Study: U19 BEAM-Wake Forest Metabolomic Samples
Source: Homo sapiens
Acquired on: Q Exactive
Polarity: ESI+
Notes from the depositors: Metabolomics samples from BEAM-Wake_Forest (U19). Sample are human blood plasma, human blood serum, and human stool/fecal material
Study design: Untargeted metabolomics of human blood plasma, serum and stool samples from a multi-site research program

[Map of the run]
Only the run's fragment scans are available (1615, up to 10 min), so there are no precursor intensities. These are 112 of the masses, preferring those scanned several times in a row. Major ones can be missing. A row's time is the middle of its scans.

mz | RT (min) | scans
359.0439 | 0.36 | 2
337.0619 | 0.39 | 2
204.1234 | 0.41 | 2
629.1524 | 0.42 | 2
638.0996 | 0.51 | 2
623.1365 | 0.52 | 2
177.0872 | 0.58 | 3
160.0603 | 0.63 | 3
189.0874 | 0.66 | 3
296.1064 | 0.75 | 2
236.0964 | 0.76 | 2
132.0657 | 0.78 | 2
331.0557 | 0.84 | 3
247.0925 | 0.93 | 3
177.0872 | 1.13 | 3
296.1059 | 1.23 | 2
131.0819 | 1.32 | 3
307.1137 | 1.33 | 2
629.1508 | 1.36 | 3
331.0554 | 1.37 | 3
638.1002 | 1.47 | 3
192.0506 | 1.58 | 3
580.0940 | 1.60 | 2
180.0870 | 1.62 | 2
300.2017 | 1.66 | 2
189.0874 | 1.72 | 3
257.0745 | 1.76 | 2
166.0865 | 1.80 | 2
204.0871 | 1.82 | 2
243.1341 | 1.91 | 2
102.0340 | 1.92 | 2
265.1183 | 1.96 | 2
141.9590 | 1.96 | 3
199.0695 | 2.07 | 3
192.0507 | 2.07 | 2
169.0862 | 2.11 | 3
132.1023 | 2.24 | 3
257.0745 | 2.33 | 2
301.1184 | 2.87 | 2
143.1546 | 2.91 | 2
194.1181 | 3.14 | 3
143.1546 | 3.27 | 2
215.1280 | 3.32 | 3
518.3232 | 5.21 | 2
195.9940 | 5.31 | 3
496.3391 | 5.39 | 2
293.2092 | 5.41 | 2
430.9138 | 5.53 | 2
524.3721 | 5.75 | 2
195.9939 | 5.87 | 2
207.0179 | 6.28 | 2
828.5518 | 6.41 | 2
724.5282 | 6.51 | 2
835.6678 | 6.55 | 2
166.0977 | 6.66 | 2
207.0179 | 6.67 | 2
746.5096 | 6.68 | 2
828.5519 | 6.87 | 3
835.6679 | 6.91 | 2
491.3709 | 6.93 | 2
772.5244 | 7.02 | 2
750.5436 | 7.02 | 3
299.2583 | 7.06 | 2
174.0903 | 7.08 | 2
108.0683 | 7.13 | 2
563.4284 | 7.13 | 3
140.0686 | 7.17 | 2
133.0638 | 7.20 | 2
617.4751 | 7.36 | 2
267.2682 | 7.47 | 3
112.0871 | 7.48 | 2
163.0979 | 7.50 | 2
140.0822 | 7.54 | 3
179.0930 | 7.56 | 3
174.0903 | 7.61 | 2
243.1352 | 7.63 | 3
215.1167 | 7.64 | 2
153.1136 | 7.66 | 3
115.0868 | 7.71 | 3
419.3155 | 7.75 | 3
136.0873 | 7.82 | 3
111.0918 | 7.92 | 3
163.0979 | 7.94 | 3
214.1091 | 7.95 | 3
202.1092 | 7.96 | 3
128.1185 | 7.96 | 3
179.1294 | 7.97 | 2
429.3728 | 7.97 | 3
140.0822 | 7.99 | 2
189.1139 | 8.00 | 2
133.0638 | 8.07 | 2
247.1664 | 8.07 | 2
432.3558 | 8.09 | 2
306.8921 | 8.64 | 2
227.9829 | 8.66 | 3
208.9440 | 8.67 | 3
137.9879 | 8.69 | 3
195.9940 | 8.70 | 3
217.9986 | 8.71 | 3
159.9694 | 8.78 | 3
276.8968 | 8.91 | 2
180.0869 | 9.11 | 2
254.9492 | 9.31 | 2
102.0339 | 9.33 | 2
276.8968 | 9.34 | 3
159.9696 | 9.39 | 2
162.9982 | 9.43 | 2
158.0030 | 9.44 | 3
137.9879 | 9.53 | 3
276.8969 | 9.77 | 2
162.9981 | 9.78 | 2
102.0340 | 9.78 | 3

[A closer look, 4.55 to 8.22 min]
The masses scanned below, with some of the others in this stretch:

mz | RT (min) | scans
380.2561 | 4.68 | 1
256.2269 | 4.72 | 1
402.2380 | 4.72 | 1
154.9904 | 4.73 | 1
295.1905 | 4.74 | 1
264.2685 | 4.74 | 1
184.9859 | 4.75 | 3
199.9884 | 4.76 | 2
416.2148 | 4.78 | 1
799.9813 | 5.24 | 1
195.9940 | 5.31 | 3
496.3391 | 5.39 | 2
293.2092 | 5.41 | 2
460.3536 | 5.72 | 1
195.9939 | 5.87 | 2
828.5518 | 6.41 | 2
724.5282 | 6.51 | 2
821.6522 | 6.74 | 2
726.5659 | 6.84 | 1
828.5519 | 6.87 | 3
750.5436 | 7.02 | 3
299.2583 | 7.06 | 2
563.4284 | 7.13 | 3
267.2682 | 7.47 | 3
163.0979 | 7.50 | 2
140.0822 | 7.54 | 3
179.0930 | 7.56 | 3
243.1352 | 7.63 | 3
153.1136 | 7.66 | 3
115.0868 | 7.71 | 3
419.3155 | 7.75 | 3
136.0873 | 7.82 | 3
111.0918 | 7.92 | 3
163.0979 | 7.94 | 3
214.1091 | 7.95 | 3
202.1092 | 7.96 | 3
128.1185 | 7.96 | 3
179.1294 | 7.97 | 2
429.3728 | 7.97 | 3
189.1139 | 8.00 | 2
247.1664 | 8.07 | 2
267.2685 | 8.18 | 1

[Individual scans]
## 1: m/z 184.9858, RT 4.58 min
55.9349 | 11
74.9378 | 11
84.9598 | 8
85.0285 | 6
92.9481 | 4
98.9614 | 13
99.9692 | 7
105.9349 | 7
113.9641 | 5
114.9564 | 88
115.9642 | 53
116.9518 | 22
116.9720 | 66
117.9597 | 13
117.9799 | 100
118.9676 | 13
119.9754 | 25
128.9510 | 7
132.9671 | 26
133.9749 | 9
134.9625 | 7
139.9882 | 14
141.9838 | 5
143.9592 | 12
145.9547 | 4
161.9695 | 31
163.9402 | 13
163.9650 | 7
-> Reads as inorganic or metal-containing ion.

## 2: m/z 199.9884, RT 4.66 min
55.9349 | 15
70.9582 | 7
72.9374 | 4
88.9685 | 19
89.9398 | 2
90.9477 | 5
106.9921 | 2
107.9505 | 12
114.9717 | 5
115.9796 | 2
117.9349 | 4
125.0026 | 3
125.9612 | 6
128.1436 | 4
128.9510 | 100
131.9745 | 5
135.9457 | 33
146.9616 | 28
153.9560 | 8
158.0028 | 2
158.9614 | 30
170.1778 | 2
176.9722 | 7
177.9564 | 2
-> Reads as inorganic or metal-containing ion.

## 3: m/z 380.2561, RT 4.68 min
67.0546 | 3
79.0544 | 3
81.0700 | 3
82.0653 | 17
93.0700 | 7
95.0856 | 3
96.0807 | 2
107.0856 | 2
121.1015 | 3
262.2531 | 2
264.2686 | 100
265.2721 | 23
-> Likely the lipid SPBP 18:1;O2 (C18H38NO5P, [M+H]+). Some main peaks are unassigned, so the spectrum may be mixed.

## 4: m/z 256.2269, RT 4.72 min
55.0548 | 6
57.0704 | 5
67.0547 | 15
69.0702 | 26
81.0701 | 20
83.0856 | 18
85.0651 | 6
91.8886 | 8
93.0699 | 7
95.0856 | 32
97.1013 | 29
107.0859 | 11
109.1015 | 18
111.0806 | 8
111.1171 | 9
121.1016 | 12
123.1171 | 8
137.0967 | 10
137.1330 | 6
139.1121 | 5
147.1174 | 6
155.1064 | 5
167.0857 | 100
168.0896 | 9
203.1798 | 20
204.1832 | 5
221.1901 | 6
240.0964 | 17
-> Ion formula probably C15H30NO2+. This scan alone may not settle the call.

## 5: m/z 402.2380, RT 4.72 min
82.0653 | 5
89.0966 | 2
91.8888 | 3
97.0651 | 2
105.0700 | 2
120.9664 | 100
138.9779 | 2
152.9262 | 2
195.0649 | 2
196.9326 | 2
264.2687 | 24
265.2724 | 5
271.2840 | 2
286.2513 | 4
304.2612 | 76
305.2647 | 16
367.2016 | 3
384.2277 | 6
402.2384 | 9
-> Appears at about the same time as scan 3, and together they fit one molecule, C18H38NO5P, as [M+H]+ there and [M+Na]+ here. So this ion is probably C18H38NNaO5P+.

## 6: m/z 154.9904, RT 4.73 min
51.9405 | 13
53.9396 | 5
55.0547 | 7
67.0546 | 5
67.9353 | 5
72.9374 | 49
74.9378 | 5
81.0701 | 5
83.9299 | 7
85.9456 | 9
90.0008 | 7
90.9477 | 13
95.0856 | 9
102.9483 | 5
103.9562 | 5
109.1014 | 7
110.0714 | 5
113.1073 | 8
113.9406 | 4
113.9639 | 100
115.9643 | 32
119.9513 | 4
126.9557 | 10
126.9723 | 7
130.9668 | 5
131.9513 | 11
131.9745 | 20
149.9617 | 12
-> Reads as inorganic or metal-containing ion.

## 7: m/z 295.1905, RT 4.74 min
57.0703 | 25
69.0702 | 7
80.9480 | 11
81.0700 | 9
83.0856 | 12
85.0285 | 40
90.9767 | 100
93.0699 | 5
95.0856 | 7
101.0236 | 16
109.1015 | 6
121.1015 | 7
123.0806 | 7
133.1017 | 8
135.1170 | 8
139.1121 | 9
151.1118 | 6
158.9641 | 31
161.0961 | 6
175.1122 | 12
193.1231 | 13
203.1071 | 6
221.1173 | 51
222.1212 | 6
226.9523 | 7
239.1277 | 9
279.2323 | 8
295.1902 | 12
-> Ion formula probably C17H27O4+.

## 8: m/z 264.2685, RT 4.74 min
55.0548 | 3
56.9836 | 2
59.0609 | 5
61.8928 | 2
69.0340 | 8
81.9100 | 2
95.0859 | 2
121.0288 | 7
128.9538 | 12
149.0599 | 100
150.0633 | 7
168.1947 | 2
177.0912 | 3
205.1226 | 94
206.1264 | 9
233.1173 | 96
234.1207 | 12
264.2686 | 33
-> Ion formula C18H34N+; adduct and structure open. This scan alone may not settle the call. Some main peaks are unassigned, so the spectrum may be mixed.

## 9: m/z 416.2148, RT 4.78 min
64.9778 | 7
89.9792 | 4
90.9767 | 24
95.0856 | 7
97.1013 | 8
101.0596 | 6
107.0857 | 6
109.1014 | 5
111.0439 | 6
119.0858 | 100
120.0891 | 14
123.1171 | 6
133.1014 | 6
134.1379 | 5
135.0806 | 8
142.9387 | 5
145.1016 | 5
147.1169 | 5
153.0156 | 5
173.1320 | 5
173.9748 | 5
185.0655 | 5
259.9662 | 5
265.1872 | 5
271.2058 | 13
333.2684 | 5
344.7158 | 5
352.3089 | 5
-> Ion C24H31O6+, likely [M+H]+ of C24H30O6; structure open. The selected precursor is its M+1 isotope peak.

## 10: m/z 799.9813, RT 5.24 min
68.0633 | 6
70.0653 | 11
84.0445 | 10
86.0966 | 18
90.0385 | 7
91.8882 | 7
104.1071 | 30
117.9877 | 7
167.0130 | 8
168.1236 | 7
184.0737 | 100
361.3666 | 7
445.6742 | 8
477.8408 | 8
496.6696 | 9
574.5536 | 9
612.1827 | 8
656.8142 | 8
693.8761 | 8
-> By mass alone: 104.1071 C5H14NO+, 86.0966 C5H12N+, 84.0445 C4H6NO+, 70.0653 C4H8N+.

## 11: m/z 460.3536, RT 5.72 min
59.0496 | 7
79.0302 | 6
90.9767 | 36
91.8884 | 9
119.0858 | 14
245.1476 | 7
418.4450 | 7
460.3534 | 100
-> By mass alone: 119.0858 C9H11+, 59.0496 C3H7O+.

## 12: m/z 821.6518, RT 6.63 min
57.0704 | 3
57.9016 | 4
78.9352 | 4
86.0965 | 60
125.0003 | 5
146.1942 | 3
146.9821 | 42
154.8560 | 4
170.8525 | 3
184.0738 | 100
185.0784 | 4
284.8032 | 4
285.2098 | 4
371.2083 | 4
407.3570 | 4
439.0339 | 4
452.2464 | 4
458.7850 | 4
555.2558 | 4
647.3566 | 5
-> Ion formula probably C46H91N2NaO6P+. This spectrum alone may not be enough to confirm it.

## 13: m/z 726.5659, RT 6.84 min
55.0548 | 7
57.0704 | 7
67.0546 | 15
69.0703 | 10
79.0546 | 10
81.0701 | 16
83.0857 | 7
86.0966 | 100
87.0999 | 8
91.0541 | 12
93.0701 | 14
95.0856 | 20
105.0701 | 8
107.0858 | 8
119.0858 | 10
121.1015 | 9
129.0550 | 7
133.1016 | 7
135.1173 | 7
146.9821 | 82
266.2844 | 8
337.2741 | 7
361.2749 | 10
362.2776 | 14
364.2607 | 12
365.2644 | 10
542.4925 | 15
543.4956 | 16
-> By mass alone: 95.0856 C7H11+, 93.0701 C7H9+, 86.0966 C5H12N+, 81.0701 C6H9+, 67.0546 C5H7+.

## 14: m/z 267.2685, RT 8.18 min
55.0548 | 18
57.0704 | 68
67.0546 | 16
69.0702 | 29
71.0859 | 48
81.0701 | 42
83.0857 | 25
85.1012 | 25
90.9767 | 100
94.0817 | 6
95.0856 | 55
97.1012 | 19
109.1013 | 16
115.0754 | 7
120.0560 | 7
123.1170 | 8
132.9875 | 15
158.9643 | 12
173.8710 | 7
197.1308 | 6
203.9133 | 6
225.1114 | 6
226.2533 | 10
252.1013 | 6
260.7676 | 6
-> Ion formula C18H35O+; adduct and structure open.

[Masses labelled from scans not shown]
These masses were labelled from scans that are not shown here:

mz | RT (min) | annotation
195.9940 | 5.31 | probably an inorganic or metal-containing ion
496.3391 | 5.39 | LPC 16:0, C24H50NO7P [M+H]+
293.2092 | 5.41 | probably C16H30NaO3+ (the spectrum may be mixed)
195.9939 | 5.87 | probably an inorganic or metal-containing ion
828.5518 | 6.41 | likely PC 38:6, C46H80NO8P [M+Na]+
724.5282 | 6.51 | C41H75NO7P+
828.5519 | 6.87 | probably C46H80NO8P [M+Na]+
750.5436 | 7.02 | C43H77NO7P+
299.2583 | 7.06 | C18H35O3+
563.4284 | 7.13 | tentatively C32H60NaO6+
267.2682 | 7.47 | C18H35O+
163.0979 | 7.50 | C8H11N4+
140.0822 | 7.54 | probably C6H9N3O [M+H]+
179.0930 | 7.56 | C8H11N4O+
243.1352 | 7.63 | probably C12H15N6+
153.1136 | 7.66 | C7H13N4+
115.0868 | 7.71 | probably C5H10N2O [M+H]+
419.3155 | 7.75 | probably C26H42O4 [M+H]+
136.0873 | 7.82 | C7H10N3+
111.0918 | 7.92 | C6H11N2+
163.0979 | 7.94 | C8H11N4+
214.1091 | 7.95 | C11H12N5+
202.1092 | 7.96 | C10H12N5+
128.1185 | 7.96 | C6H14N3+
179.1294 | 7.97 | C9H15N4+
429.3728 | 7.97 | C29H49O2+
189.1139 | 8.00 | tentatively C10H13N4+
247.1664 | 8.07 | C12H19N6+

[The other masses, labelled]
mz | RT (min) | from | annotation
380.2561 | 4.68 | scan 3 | likely SPBP 18:1;O2, C18H38NO5P [M+H]+ (the spectrum may be mixed)
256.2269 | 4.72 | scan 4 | tentatively C15H30NO2+
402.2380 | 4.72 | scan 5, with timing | probably [M+Na]+ of the molecule that gives 380.2561 (likely SPBP 18:1;O2)
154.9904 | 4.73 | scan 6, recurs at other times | probably an inorganic or metal-containing ion (perhaps background, or a peak's tail)
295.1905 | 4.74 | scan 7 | tentatively C17H27O4+
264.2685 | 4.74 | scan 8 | probably C18H34N+ (the spectrum may be mixed)
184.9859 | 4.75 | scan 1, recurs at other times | probably an inorganic or metal-containing ion (perhaps background, or a peak's tail)
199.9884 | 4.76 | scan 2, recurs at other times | probably an inorganic or metal-containing ion (perhaps background, or a peak's tail)
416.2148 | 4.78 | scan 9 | perhaps an isotope peak of C24H31O6+
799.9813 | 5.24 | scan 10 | unlabelled
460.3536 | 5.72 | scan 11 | unlabelled
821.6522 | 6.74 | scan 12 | tentatively C46H91N2NaO6P+
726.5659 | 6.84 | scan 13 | unlabelled
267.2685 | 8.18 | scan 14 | C18H35O+

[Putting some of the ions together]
- At 4.68 min, 2 masses probably come from one molecule, likely SPBP 18:1;O2 (C18H38NO5P): 380.2561 [M+H]+ and 402.2380 [M+Na]+.